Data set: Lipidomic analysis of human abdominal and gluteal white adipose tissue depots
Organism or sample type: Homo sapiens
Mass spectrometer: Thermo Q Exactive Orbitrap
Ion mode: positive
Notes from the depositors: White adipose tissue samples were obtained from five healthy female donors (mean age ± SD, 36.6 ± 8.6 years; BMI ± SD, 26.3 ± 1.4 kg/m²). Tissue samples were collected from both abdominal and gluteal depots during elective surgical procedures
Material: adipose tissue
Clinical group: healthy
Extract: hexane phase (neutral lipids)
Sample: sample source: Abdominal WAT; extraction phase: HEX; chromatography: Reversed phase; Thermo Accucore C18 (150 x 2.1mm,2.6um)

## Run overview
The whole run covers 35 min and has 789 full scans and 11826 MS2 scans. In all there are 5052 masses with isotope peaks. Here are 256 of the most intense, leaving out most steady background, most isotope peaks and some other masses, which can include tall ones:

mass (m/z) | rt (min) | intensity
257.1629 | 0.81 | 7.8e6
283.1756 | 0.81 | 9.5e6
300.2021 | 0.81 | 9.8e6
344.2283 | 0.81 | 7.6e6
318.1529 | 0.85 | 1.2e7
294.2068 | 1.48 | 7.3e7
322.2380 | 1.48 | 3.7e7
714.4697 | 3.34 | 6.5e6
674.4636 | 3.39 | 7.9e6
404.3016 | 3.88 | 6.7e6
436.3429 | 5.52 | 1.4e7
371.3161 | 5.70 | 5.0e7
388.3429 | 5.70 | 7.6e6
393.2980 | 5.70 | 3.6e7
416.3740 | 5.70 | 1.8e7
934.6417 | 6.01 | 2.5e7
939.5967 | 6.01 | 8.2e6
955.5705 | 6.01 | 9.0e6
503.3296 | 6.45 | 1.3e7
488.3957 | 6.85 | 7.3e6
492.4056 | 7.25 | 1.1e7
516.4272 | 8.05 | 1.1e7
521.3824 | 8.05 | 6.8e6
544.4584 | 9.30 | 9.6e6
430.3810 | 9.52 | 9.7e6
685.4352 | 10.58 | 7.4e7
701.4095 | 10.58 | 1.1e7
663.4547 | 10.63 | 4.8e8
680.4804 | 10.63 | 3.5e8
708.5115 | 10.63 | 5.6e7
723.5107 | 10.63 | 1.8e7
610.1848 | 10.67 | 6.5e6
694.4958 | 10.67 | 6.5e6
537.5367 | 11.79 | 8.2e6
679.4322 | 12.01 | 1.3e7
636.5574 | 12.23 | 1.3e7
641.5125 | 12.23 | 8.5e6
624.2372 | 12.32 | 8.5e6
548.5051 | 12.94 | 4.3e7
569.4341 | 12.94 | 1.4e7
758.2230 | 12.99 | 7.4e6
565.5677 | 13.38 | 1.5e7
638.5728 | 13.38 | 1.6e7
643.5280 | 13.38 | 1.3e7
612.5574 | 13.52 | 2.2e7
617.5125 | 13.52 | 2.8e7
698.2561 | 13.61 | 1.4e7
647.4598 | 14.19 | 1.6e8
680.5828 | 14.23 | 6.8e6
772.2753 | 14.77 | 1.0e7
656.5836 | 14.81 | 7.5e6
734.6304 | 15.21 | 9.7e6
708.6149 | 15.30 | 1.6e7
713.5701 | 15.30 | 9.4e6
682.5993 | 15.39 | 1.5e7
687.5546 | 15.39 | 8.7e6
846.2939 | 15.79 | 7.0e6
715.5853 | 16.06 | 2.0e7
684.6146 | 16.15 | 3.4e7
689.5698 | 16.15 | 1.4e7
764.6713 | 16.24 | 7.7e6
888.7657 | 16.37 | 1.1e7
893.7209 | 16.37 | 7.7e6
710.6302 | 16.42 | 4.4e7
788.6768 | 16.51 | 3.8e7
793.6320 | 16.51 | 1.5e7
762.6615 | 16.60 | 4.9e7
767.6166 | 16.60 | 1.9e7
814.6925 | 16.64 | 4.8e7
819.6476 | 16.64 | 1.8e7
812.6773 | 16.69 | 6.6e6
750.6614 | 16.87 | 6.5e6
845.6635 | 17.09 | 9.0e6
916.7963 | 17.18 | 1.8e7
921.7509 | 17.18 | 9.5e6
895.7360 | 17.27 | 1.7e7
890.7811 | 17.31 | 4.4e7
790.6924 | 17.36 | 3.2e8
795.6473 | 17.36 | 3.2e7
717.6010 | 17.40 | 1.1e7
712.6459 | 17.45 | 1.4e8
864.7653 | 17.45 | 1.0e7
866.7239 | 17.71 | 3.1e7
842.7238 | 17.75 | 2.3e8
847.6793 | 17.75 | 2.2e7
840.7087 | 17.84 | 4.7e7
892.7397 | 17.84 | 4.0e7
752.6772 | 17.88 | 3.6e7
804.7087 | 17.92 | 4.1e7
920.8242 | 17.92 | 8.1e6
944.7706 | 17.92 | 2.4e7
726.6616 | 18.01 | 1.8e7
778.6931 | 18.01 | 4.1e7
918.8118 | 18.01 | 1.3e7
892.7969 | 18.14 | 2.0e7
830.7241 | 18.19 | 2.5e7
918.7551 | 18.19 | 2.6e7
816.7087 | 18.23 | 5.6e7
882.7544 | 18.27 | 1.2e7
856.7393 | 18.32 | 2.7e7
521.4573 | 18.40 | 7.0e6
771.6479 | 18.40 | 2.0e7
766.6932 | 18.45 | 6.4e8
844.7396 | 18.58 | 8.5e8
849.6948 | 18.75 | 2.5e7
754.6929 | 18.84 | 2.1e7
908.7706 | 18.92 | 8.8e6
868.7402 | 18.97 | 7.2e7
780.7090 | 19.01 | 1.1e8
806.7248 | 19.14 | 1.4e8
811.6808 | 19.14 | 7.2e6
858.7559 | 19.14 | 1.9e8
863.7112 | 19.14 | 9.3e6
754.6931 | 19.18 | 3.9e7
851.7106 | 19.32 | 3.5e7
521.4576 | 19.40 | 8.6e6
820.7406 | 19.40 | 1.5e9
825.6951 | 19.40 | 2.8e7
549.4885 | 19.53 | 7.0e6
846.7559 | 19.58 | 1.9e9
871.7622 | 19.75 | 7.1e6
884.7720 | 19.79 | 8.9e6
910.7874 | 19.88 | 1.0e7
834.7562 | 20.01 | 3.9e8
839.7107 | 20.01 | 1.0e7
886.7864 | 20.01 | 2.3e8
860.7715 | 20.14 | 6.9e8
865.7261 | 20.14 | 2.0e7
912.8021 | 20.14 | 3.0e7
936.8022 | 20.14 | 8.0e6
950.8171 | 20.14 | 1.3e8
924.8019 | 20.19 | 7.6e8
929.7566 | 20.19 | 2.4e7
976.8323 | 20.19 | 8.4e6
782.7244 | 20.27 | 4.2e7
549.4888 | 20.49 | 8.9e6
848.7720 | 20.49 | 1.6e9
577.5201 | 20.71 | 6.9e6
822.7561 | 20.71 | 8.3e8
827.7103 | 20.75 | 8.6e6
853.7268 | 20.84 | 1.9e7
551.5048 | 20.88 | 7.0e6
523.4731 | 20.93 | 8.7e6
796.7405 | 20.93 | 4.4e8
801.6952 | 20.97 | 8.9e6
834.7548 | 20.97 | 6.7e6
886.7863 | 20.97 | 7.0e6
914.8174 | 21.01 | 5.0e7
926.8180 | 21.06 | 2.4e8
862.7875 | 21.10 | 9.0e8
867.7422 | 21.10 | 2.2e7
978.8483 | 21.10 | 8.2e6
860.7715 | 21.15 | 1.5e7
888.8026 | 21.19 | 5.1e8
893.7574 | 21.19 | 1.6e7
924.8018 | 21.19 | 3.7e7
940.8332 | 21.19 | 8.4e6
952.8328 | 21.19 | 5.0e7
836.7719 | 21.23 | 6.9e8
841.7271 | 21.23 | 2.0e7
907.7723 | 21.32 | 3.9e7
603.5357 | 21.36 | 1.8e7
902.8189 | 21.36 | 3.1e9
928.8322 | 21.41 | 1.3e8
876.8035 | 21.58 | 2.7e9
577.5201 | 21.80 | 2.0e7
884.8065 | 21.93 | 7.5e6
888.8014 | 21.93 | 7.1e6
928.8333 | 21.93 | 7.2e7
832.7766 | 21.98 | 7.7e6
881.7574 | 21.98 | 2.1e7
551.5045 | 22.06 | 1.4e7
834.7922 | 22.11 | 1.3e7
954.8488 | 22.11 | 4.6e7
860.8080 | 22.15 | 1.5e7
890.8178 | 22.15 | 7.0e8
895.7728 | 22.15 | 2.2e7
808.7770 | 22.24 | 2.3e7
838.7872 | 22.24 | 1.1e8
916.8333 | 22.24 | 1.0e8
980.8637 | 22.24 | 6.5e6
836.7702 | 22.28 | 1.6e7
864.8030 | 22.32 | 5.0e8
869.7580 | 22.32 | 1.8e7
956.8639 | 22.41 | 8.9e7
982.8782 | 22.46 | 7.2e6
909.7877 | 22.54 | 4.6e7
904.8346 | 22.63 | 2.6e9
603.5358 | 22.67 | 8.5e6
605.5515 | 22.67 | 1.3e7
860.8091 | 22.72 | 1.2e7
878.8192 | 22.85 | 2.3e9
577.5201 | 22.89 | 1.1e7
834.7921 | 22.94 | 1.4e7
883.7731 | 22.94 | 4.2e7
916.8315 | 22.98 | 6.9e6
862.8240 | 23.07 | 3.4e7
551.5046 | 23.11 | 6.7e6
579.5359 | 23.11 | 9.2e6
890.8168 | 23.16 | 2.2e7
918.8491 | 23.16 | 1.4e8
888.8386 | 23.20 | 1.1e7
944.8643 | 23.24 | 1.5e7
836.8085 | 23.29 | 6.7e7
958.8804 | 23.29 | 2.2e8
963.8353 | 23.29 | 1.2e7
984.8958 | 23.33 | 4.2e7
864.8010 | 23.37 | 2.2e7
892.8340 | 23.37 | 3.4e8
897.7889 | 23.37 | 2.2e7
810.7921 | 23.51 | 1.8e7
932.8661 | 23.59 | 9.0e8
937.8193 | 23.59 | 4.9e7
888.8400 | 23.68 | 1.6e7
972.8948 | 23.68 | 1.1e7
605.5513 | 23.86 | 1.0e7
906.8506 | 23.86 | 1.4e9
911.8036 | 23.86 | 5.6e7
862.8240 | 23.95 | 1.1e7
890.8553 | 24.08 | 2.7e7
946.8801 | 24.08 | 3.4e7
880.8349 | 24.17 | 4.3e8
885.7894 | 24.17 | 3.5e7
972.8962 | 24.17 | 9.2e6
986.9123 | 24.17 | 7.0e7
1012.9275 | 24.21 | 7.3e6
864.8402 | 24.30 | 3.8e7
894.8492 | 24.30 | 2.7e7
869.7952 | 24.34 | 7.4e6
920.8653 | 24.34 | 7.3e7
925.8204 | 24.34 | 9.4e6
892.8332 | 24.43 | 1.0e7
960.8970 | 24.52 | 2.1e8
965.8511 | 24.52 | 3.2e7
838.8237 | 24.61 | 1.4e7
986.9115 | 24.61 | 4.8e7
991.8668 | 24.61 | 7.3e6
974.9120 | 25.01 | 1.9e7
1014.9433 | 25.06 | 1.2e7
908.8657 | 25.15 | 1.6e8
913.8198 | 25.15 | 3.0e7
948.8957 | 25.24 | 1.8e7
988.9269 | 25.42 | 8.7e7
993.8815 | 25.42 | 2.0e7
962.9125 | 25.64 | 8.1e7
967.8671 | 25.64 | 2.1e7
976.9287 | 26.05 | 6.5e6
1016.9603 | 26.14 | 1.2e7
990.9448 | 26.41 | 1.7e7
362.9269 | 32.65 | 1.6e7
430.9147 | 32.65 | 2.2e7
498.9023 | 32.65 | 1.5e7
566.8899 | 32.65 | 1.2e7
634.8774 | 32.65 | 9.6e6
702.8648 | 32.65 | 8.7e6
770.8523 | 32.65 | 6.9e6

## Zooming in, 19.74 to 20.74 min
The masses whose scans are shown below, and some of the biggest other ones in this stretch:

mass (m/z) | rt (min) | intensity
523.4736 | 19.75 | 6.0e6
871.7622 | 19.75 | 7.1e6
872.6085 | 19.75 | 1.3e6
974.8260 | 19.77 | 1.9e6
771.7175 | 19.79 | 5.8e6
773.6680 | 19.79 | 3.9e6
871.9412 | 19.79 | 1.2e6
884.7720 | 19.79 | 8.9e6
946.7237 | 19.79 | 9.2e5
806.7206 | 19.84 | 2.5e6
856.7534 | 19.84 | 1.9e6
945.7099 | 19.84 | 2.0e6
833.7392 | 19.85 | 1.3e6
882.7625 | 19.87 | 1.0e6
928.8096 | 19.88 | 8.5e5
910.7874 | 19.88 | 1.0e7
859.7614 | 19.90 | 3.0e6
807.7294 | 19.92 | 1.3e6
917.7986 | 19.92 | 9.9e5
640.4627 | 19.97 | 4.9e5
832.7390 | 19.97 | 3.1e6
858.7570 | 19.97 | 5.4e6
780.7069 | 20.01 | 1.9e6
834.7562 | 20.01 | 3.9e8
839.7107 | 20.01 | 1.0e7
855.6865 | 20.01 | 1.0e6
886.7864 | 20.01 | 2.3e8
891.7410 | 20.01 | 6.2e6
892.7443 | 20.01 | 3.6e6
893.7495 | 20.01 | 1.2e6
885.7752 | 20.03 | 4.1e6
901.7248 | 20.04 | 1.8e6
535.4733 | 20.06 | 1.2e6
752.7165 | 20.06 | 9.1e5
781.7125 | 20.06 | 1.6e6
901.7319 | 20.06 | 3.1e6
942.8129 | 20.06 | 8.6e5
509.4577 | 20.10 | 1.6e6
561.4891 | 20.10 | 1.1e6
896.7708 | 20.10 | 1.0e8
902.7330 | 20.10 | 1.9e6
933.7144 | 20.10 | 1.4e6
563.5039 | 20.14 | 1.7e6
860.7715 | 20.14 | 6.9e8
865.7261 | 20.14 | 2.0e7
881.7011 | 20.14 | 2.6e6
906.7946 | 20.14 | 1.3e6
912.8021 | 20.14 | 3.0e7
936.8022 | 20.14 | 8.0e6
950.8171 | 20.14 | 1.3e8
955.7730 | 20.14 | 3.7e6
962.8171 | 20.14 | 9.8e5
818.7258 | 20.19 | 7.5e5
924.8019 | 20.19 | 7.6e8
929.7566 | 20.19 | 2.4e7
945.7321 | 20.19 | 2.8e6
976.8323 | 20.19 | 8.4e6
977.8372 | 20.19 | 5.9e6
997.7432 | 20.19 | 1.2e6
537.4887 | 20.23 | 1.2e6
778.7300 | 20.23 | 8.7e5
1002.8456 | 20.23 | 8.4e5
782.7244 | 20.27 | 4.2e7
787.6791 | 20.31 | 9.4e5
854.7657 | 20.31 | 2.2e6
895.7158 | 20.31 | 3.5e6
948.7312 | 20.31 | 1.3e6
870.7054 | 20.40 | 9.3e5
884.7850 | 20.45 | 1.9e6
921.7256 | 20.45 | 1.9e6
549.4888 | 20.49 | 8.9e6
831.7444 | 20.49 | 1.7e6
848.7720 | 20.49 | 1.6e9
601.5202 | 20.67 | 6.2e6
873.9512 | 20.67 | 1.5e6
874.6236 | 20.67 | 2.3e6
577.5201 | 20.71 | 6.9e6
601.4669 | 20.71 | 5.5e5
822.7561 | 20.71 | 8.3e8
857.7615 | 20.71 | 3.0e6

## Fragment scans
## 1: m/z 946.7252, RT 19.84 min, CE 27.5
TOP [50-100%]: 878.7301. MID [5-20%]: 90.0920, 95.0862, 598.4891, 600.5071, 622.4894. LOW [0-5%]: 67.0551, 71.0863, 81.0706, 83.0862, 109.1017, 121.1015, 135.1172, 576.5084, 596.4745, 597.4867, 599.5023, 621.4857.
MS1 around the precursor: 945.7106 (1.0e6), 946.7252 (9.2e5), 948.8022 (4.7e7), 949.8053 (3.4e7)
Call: Fragments with one fitting formula: 95.0862 C7H11+, 90.0920 C4H12NO+.

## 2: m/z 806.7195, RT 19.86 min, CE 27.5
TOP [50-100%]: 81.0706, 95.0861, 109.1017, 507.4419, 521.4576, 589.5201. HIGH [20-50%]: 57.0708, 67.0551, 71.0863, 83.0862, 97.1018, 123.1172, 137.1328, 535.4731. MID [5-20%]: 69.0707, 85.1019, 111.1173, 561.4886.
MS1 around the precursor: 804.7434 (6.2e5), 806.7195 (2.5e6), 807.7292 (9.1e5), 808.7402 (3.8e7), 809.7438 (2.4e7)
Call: Fragments with one fitting formula: 111.1173 C8H15+, 109.1017 C8H13+, 97.1018 C7H13+, 95.0861 C7H11+, 85.1019 C6H13+, 83.0862 C6H11+, 81.0706 C6H9+, 71.0863 C5H11+, 69.0707 C5H9+, 67.0551 C5H7+, 57.0708 C4H9+.

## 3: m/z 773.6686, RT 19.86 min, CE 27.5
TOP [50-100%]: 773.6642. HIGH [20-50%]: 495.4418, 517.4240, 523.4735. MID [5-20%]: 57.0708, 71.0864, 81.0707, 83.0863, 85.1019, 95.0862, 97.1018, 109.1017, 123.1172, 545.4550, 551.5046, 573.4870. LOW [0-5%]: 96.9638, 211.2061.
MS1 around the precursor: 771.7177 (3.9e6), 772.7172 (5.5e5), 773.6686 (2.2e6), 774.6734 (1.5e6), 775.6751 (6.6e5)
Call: Likely formula C47H90O6 ([M+Na]+, ion C47H90NaO6+). Estimated probability 0.88. Class: Glycerolipids.
Peak assignments: 773.6642 precursor; 573.4870 C35H66NaO4+; 545.4550 C33H62NaO4+; 517.4240 C31H58NaO4+; 211.2061 C14H27O+; 109.1017 C8H13+; 97.1018 C7H13+; 95.0862 C7H11+; 85.1019 C6H13+; 83.0863 C6H11+; 81.0707 C6H9+; 71.0864 C5H11+; 57.0708 C4H9+

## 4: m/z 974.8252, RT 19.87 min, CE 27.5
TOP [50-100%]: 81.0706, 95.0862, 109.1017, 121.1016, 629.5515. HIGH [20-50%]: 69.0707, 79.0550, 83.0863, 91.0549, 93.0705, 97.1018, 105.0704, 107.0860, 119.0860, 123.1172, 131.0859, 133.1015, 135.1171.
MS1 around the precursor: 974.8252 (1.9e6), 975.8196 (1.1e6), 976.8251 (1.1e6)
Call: Fragments with one fitting formula: 133.1015 C10H13+, 131.0859 C10H11+, 119.0860 C9H11+, 109.1017 C8H13+, 107.0860 C8H11+, 105.0704 C8H9+, 97.1018 C7H13+, 95.0862 C7H11+, 93.0705 C7H9+, 91.0549 C7H7+, 83.0863 C6H11+, 81.0706 C6H9+, 79.0550 C6H7+, 69.0707 C5H9+. Commonly read as 91.0549 (benzyl or tropylium), though other structures fit.

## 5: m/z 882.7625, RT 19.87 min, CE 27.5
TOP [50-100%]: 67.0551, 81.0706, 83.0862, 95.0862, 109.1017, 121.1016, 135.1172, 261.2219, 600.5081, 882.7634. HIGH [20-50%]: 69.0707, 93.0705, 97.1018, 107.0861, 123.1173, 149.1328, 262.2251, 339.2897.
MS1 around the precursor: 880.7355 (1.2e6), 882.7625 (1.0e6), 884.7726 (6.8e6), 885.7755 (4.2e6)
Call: Fragments with one fitting formula: 109.1017 C8H13+, 107.0861 C8H11+, 97.1018 C7H13+, 95.0862 C7H11+, 93.0705 C7H9+, 83.0862 C6H11+, 81.0706 C6H9+, 69.0707 C5H9+, 67.0551 C5H7+.

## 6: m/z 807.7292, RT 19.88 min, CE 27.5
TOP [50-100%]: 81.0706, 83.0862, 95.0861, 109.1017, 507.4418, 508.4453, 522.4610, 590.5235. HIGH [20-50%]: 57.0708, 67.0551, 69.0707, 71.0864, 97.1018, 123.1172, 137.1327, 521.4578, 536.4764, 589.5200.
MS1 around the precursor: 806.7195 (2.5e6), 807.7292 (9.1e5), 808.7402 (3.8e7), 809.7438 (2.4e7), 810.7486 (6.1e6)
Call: Tentative composition C50H96NO6+.

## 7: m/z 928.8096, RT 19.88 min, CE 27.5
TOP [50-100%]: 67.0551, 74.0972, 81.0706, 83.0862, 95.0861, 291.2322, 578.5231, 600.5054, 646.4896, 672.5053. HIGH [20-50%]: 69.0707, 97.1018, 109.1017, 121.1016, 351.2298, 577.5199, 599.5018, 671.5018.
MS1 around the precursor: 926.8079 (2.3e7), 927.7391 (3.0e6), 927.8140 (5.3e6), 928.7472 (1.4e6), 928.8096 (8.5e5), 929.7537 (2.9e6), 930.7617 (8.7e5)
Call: Fragments with one fitting formula: 109.1017 C8H13+, 97.1018 C7H13+, 95.0861 C7H11+, 83.0862 C6H11+, 81.0706 C6H9+, 74.0972 C4H12N+, 69.0707 C5H9+, 67.0551 C5H7+. The spectrum may be mixed.

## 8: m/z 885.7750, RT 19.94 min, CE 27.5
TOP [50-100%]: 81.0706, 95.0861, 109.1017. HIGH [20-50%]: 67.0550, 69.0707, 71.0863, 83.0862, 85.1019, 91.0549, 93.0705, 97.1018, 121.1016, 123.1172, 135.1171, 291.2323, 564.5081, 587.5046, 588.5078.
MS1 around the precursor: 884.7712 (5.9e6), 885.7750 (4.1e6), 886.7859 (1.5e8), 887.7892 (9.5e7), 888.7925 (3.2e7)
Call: Tentative composition C56H102NO6+.

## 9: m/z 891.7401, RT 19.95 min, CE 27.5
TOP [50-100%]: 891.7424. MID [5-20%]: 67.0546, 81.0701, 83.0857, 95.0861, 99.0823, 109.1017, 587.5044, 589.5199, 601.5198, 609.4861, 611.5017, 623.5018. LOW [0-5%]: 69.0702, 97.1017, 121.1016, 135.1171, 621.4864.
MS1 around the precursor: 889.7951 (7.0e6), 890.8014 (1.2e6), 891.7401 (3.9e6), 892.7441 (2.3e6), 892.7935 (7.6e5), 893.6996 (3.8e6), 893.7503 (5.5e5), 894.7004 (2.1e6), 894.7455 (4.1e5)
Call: Likely formula C56H100O6 ([M+Na]+, ion C56H100NaO6+). Estimated probability 0.88. Class: Glycerolipids.
Peak assignments: 891.7424 precursor; 623.5018 C39H68NaO4+; 621.4864 C39H66NaO4+; 611.5017 C38H68NaO4+; 609.4861 C38H66NaO4+; 109.1017 C8H13+; 97.1017 C7H13+; 95.0861 C7H11+; 83.0857 C6H11+; 81.0701 C6H9+; 69.0702 C5H9+; 67.0546 C5H7+

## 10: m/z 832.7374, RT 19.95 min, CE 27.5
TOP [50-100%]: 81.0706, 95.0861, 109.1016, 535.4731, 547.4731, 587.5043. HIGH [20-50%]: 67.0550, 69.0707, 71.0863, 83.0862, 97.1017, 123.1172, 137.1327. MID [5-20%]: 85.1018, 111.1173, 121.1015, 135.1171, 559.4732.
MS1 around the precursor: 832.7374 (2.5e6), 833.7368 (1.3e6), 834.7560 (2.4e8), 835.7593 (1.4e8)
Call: Likely formula C52H94O6 ([M+NH4]+, ion C52H98NO6+). Estimated probability 0.97. Class: Glycerolipids.
Peak assignments: 587.5043 C38H67O4+; 559.4732 C36H63O4+; 547.4731 C35H63O4+; 535.4731 C34H63O4+; 111.1173 C8H15+; 109.1016 C8H13+; 97.1017 C7H13+; 95.0861 C7H11+; 85.1018 C6H13+; 83.0862 C6H11+; 81.0706 C6H9+; 71.0863 C5H11+; 69.0707 C5H9+; 67.0550 C5H7+

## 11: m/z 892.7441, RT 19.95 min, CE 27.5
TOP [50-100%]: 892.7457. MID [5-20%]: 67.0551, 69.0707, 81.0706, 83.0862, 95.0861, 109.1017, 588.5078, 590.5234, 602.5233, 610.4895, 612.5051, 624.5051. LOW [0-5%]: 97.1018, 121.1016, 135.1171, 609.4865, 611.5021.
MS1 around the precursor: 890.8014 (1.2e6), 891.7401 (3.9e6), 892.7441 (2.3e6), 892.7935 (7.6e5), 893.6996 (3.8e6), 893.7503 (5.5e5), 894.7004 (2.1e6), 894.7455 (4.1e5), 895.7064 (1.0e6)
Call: Tentative composition C56H100NaO6+.

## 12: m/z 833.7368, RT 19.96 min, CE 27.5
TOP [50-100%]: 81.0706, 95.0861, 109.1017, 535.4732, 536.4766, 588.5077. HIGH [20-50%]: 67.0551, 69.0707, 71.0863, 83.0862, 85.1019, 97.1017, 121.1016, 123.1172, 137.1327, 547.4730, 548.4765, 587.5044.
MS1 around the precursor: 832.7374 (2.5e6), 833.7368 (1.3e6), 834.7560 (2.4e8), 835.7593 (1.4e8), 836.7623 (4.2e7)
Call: Fragments with one fitting formula: 109.1017 C8H13+, 97.1017 C7H13+, 95.0861 C7H11+, 85.1019 C6H13+, 83.0862 C6H11+, 81.0706 C6H9+, 71.0863 C5H11+, 69.0707 C5H9+, 67.0551 C5H7+.

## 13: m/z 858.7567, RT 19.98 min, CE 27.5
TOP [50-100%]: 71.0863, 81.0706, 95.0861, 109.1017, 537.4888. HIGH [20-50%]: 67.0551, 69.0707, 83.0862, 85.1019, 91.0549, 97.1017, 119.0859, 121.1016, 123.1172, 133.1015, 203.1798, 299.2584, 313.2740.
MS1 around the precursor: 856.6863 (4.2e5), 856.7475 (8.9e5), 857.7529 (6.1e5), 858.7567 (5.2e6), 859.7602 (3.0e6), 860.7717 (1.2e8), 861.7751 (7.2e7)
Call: Tentative composition C54H100NO6+.
Peak assignments: 537.4888 C34H65O4+; 203.1798 C15H23+; 133.1015 C10H13+; 119.0859 C9H11+; 109.1017 C8H13+; 97.1017 C7H13+; 95.0861 C7H11+; 91.0549 C7H7+; 85.1019 C6H13+; 83.0862 C6H11+; 81.0706 C6H9+; 71.0863 C5H11+; 69.0707 C5H9+; 67.0551 C5H7+

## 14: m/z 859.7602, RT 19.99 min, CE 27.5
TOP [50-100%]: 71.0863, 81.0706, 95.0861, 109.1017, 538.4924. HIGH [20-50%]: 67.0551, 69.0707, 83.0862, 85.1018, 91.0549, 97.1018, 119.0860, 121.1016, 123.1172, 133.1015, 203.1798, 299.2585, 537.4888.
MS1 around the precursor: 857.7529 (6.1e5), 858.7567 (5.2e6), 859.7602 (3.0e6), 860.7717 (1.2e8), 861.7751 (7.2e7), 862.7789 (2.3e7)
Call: Tentative composition C54H100NO6+.

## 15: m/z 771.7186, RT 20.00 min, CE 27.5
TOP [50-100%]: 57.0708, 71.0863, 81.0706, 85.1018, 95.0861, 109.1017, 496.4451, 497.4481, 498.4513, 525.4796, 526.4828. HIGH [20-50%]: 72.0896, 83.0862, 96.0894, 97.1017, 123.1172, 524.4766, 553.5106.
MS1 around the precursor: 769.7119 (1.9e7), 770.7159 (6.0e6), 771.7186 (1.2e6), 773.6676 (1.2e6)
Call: Fragments with one fitting formula: 109.1017 C8H13+, 97.1017 C7H13+, 95.0861 C7H11+, 85.1018 C6H13+, 83.0862 C6H11+, 81.0706 C6H9+, 71.0863 C5H11+.

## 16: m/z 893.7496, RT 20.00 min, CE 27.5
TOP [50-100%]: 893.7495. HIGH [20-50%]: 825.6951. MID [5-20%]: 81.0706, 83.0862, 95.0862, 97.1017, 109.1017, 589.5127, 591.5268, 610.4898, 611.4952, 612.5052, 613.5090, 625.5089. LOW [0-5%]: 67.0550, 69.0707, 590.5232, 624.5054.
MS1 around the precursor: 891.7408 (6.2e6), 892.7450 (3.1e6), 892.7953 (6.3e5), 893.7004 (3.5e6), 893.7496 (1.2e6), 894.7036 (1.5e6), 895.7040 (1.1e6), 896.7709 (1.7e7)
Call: Tentative composition C56H100NaO6+. What was isolated is the M+2 isotope of that ion. The spectrum may be mixed.

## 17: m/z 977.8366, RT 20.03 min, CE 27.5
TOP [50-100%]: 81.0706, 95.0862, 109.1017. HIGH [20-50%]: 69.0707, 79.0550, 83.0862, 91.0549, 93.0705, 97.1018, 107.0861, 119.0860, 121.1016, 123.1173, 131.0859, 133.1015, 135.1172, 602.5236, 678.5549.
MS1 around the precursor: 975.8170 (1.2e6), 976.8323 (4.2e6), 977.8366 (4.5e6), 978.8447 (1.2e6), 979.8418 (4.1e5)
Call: Tentative composition C63H110NO6+.

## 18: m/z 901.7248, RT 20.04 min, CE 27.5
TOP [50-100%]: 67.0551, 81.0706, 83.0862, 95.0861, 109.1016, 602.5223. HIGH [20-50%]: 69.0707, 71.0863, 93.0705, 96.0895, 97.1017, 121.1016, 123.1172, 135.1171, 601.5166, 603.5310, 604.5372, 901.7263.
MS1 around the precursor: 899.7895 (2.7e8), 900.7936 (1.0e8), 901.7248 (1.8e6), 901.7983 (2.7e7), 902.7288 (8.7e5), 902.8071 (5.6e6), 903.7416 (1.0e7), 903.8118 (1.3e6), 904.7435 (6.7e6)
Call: Tentative composition C57H98NaO6+. The spectrum may be mixed.
Peak assignments: 901.7263 precursor; 109.1016 C8H13+; 97.1017 C7H13+; 95.0861 C7H11+; 93.0705 C7H9+; 83.0862 C6H11+; 81.0706 C6H9+; 71.0863 C5H11+; 69.0707 C5H9+; 67.0551 C5H7+

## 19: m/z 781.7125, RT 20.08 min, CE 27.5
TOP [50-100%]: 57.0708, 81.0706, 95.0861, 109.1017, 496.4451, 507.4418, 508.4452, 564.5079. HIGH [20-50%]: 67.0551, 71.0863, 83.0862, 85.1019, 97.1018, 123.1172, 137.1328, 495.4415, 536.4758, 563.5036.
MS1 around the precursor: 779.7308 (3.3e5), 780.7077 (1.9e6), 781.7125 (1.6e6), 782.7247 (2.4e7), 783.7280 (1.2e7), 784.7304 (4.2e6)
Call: Tentative composition C48H94NO6+. Estimated probability 0.89. Class: Glycerolipids. What was isolated is the M+1 isotope of that ion.

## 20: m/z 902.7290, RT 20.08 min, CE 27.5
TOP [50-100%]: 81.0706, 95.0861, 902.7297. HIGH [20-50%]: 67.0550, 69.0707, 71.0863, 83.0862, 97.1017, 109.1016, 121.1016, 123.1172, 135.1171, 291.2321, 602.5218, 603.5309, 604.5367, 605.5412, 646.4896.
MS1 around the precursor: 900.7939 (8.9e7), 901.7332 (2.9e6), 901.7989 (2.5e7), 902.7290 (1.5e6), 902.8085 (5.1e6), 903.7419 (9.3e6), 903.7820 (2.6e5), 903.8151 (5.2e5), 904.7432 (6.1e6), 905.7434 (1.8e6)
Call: Tentative composition C57H98NaO6+. The spectrum may be mixed.

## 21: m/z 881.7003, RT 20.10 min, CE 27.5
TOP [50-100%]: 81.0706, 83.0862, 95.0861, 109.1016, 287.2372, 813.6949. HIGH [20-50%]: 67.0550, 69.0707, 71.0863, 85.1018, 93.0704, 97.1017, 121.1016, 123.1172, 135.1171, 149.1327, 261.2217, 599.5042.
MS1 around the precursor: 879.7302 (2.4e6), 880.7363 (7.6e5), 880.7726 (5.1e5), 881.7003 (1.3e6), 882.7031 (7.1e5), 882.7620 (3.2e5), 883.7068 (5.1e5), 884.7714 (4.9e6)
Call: Tentative composition C54H98KO6+.
Peak assignments: 599.5042 C39H67O4+; 261.2217 C18H29O+; 109.1016 C8H13+; 97.1017 C7H13+; 95.0861 C7H11+; 93.0704 C7H9+; 85.1018 C6H13+; 83.0862 C6H11+; 81.0706 C6H9+; 71.0863 C5H11+; 69.0707 C5H9+; 67.0550 C5H7+

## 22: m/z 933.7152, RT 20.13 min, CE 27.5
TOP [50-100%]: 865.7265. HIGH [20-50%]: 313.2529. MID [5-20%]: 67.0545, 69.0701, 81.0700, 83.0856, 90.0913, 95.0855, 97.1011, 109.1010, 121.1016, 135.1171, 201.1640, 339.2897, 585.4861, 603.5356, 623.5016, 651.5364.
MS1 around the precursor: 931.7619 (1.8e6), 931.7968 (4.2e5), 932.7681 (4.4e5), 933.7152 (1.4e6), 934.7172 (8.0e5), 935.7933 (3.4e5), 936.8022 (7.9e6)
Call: Fragments with one fitting formula: 97.1011 C7H13+, 95.0855 C7H11+, 90.0913 C4H12NO+, 83.0856 C6H11+, 81.0700 C6H9+, 69.0701 C5H9+, 67.0545 C5H7+.

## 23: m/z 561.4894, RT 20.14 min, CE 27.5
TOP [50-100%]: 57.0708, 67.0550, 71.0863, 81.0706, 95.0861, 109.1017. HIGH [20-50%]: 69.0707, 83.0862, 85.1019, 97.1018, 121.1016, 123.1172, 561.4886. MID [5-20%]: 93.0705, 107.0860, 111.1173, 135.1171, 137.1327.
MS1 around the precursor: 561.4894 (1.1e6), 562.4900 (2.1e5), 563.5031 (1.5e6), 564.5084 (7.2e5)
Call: The ion is C36H65O4+. Estimated probability 1.00.
Peak assignments: 561.4886 precursor; 111.1173 C8H15+; 109.1017 C8H13+; 107.0860 C8H11+; 97.1018 C7H13+; 95.0861 C7H11+; 93.0705 C7H9+; 85.1019 C6H13+; 83.0862 C6H11+; 81.0706 C6H9+; 71.0863 C5H11+; 69.0707 C5H9+; 67.0550 C5H7+; 57.0708 C4H9+

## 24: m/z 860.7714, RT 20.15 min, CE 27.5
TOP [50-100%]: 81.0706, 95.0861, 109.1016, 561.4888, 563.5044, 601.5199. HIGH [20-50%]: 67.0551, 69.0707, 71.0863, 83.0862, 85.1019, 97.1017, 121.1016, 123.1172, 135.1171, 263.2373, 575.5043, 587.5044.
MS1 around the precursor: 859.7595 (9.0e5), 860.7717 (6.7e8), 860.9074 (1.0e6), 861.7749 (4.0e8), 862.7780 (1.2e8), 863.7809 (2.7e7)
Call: Appears at about the same time as scan 21, and together they fit one molecule, C54H98O6, as [M+K]+ there and [M+NH4]+ here. triacylglycerol; TG 51:3; C54H98O6; [M+NH4]+.
Peak assignments: 601.5199 C39H69O4+; 587.5044 C38H67O4+; 575.5043 C37H67O4+; 563.5044 C36H67O4+; 561.4888 C36H65O4+; 263.2373 C18H31O+; 109.1016 C8H13+; 97.1017 C7H13+; 95.0861 C7H11+; 85.1019 C6H13+; 83.0862 C6H11+; 81.0706 C6H9+; 71.0863 C5H11+; 69.0707 C5H9+; 67.0551 C5H7+

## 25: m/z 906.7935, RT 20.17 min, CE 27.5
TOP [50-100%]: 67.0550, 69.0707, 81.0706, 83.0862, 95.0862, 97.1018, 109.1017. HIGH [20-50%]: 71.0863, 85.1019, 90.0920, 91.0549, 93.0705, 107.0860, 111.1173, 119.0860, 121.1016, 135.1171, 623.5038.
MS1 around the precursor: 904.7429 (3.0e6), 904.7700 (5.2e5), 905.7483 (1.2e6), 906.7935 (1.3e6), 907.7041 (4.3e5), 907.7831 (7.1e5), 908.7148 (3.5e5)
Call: The ion is C59H104NO5+. This ion alone may not settle the call. Estimated probability 0.95.
Peak assignments: 119.0860 C9H11+; 111.1173 C8H15+; 109.1017 C8H13+; 107.0860 C8H11+; 97.1018 C7H13+; 95.0862 C7H11+; 93.0705 C7H9+; 91.0549 C7H7+; 90.0920 C4H12NO+; 85.1019 C6H13+; 83.0862 C6H11+; 81.0706 C6H9+; 71.0863 C5H11+; 69.0707 C5H9+; 67.0550 C5H7+

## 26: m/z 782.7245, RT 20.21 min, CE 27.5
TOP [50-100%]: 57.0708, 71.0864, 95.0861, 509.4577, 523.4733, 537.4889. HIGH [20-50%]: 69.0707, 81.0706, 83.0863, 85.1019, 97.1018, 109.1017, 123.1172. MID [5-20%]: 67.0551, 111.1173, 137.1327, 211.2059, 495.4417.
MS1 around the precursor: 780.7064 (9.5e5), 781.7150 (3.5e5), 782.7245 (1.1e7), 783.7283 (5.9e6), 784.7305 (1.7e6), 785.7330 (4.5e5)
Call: Level 3: TG 45:0 | C48H92O6 | [M+NH4]+.
Peak assignments: 537.4889 C34H65O4+; 523.4733 C33H63O4+; 509.4577 C32H61O4+; 495.4417 C31H59O4+; 211.2059 C14H27O+; 111.1173 C8H15+; 109.1017 C8H13+; 97.1018 C7H13+; 95.0861 C7H11+; 85.1019 C6H13+; 83.0863 C6H11+; 81.0706 C6H9+; 71.0864 C5H11+; 69.0707 C5H9+; 67.0551 C5H7+; 57.0708 C4H9+

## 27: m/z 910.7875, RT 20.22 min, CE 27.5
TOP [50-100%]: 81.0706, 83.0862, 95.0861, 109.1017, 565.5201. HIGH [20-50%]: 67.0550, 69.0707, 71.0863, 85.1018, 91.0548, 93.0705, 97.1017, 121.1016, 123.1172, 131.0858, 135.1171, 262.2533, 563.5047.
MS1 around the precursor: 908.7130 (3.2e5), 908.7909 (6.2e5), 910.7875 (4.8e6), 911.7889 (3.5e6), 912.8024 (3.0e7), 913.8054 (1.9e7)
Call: The ion is C58H104NO6+. Estimated probability 1.00. Class: Glycerolipids.
Peak assignments: 565.5201 C36H69O4+; 563.5047 C36H67O4+; 262.2533 C18H32N+; 131.0858 C10H11+; 109.1017 C8H13+; 97.1017 C7H13+; 95.0861 C7H11+; 93.0705 C7H9+; 91.0548 C7H7+; 85.1018 C6H13+; 83.0862 C6H11+; 81.0706 C6H9+; 71.0863 C5H11+; 69.0707 C5H9+; 67.0550 C5H7+

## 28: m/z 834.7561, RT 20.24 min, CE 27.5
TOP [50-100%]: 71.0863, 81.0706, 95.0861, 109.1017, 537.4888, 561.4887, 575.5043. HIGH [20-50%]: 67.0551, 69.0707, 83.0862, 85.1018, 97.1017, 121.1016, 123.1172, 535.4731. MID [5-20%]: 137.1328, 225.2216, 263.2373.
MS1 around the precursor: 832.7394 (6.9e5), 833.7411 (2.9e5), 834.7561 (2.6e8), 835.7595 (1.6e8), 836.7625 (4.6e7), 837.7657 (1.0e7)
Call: triacylglycerol; TG 49:2; C52H96O6; [M+NH4]+. Only the total of carbons and double bonds is known.
Peak assignments: 575.5043 C37H67O4+; 561.4887 C36H65O4+; 537.4888 C34H65O4+; 535.4731 C34H63O4+; 263.2373 C18H31O+; 225.2216 C15H29O+; 109.1017 C8H13+; 97.1017 C7H13+; 95.0861 C7H11+; 85.1018 C6H13+; 83.0862 C6H11+; 81.0706 C6H9+; 71.0863 C5H11+; 69.0707 C5H9+; 67.0551 C5H7+

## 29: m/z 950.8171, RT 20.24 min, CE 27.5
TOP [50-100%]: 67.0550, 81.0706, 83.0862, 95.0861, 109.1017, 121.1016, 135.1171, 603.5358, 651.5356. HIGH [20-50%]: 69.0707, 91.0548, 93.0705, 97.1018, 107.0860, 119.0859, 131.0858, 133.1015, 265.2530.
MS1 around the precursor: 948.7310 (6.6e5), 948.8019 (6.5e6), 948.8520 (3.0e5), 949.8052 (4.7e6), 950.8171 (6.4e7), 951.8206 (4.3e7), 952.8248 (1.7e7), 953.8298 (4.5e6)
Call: Lipid: TG 58:7 (C61H104O6, [M+NH4]+).
Peak assignments: 651.5356 C43H71O4+; 603.5358 C39H71O4+; 265.2530 C18H33O+; 133.1015 C10H13+; 131.0858 C10H11+; 119.0859 C9H11+; 109.1017 C8H13+; 107.0860 C8H11+; 97.1018 C7H13+; 95.0861 C7H11+; 93.0705 C7H9+; 91.0548 C7H7+; 83.0862 C6H11+; 81.0706 C6H9+; 69.0707 C5H9+; 67.0550 C5H7+

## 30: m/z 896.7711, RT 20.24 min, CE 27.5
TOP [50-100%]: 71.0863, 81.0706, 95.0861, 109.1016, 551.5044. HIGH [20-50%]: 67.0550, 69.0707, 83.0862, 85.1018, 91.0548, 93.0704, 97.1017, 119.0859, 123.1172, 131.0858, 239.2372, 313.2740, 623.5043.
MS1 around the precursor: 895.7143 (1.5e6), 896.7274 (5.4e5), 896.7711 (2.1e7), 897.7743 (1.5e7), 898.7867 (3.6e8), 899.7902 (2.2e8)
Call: Likely formula C57H98O6 ([M+NH4]+, ion C57H102NO6+). Estimated probability 0.99. Class: Glycerolipids.
Peak assignments: 623.5043 C41H67O4+; 551.5044 C35H67O4+; 239.2372 C16H31O+; 131.0858 C10H11+; 119.0859 C9H11+; 109.1016 C8H13+; 97.1017 C7H13+; 95.0861 C7H11+; 93.0704 C7H9+; 91.0548 C7H7+; 85.1018 C6H13+; 83.0862 C6H11+; 81.0706 C6H9+; 71.0863 C5H11+; 69.0707 C5H9+; 67.0550 C5H7+

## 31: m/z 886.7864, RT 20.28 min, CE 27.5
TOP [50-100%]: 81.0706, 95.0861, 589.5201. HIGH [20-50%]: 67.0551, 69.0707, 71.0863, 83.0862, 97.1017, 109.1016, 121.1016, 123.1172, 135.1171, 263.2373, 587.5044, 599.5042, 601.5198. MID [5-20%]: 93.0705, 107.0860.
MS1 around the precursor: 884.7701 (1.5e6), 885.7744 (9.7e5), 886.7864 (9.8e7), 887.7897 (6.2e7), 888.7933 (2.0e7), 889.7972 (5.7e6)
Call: This mass peaks at the same time as that of scan 9, and together they fit one molecule, C56H100O6, as [M+Na]+ there and [M+NH4]+ here. triacylglycerol; TG 53:4; C56H100O6; [M+NH4]+.
Peak assignments: 601.5198 C39H69O4+; 599.5042 C39H67O4+; 589.5201 C38H69O4+; 587.5044 C38H67O4+; 263.2373 C18H31O+; 109.1016 C8H13+; 107.0860 C8H11+; 97.1017 C7H13+; 95.0861 C7H11+; 93.0705 C7H9+; 83.0862 C6H11+; 81.0706 C6H9+; 71.0863 C5H11+; 69.0707 C5H9+; 67.0551 C5H7+

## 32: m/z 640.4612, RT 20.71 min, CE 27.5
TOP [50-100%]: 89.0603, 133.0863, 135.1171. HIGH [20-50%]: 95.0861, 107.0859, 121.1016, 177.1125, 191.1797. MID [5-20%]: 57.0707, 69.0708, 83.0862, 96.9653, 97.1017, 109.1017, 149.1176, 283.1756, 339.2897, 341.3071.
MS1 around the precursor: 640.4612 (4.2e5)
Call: Tentative composition C32H66NO11+. The call may need more than this one scan. Estimated probability 0.67.
Peak assignments: 341.3071 C21H41O3+; 283.1756 C12H27O7+; 191.1797 C14H23+; 177.1125 C8H17O4+; 133.0863 C6H13O3+; 109.1017 C8H13+; 107.0859 C8H11+; 97.1017 C7H13+; 95.0861 C7H11+; 89.0603 C4H9O2+; 83.0862 C6H11+; 69.0708 C5H9+; 57.0707 C4H9+

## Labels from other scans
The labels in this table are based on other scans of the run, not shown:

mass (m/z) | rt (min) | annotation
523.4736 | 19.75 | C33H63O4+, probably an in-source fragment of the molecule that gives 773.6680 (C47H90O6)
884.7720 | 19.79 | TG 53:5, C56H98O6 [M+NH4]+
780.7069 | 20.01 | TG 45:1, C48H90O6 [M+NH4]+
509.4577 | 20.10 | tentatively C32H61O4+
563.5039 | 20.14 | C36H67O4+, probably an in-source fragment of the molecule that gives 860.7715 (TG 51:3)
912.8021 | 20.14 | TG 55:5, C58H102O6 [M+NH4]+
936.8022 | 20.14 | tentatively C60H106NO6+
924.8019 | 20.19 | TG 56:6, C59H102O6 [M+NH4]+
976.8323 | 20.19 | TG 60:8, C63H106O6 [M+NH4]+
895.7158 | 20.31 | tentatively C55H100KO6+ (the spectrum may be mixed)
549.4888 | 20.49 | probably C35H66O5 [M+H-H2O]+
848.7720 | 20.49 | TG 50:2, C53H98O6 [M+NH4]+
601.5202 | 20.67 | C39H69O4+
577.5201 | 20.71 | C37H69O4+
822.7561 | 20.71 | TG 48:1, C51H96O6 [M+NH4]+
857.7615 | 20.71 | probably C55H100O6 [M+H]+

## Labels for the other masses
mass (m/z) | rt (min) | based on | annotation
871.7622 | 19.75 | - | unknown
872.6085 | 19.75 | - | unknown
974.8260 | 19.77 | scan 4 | unknown
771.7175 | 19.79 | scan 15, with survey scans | probably an isotope peak of 768.7090
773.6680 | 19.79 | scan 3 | probably C47H90O6 [M+Na]+
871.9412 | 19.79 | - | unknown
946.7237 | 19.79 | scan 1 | unknown
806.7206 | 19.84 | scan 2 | unknown
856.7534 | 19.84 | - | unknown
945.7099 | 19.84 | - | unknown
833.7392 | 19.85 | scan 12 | unknown
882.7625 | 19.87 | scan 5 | unknown
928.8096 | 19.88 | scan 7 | unknown
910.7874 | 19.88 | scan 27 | C58H104NO6+
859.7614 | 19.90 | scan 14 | perhaps an isotope peak of C54H100NO6+
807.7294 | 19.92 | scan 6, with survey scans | probably an isotope peak of 806.7206
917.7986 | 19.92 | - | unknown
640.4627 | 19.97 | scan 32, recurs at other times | tentatively C32H66NO11+ (perhaps background, or a peak's tail)
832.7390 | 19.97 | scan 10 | probably C52H94O6 [M+NH4]+
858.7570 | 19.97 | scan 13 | tentatively C54H100NO6+
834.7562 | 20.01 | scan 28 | TG 49:2, C52H96O6 [M+NH4]+
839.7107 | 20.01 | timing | probably [M+Na]+ of the molecule that gives 834.7562 (TG 49:2)
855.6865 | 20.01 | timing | probably [M+K]+ of the molecule that gives 834.7562 (TG 49:2)
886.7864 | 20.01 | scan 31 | TG 53:4, C56H100O6 [M+NH4]+
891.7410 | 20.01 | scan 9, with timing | probably [M+Na]+ of the molecule that gives 886.7864 (TG 53:4)
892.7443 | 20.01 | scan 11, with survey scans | probably an isotope peak of 891.7410
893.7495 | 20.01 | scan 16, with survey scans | probably an isotope peak of 891.7410
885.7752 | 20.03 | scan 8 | perhaps an isotope peak of C56H102NO6+
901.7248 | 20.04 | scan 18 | tentatively C57H98NaO6+ (the spectrum may be mixed)
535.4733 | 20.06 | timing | probably an in-source fragment of the molecule that gives 834.7562 (TG 49:2)
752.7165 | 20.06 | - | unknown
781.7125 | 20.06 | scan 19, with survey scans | probably an isotope peak of 780.7069
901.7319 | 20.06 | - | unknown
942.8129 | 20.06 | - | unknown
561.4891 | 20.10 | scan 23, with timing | C36H65O4+, probably an in-source fragment of the molecule that gives 860.7715 (TG 51:3)
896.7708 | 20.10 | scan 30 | probably C57H98O6 [M+NH4]+
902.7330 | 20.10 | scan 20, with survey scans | probably an isotope peak of 901.7319
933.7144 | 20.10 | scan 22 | unknown
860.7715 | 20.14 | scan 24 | TG 51:3, C54H98O6 [M+NH4]+
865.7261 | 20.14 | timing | probably [M+Na]+ of the molecule that gives 860.7715 (TG 51:3)
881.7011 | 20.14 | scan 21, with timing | probably [M+K]+ of the molecule that gives 860.7715 (TG 51:3)
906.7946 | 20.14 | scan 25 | probably C59H104NO5+
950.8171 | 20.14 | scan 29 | TG 58:7, C61H104O6 [M+NH4]+
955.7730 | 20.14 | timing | probably [M+Na]+ of the molecule that gives 950.8171 (TG 58:7)
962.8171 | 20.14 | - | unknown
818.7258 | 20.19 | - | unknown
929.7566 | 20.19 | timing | probably [M+Na]+ of the molecule that gives 924.8019 (TG 56:6)
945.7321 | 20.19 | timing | probably [M+K]+ of the molecule that gives 924.8019 (TG 56:6)
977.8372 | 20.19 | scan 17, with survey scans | probably an isotope peak of 976.8323
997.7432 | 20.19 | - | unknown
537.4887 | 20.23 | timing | probably an in-source fragment of the molecule that gives 782.7244 (TG 45:0)
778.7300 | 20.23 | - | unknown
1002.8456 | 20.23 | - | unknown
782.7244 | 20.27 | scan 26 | TG 45:0, C48H92O6 [M+NH4]+
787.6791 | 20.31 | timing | probably [M+Na]+ of the molecule that gives 782.7244 (TG 45:0)
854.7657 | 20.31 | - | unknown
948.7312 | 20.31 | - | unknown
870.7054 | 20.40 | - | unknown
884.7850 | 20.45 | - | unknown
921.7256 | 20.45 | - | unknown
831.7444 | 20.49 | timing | probably [M+H]+ of the molecule that gives 848.7720 (TG 50:2)
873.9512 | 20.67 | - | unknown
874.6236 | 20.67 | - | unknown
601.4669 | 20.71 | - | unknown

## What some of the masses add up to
- At 19.79 min, 2 masses probably come from one molecule, C47H90O6: 773.6680 [M+Na]+ and 523.4736 fragment.
- At 20.01 min, 4 masses probably come from one molecule, TG 49:2 (C52H96O6): 834.7562 [M+NH4]+, 839.7107 [M+Na]+, 855.6865 [M+K]+ and 535.4733 fragment.
- At 20.01 min, 2 masses probably come from one molecule, TG 53:4 (C56H100O6): 886.7864 [M+NH4]+ and 891.7410 [M+Na]+.
- At 20.14 min, 5 masses probably come from one molecule, TG 51:3 (C54H98O6): 860.7715 [M+NH4]+, 865.7261 [M+Na]+, 881.7011 [M+K]+, 561.4891 fragment and 563.5039 fragment.
- At 20.14 min, 2 masses probably come from one molecule, TG 58:7 (C61H104O6): 950.8171 [M+NH4]+ and 955.7730 [M+Na]+.
- At 20.19 min, 3 masses probably come from one molecule, TG 56:6 (C59H102O6): 924.8019 [M+NH4]+, 929.7566 [M+Na]+ and 945.7321 [M+K]+.
- At 20.27 min, 3 masses probably come from one molecule, TG 45:0 (C48H92O6): 782.7244 [M+NH4]+, 787.6791 [M+Na]+ and 537.4887 fragment.
- At 20.49 min, 2 masses probably come from one molecule, TG 50:2 (C53H98O6): 848.7720 [M+NH4]+ and 831.7444 [M+H]+.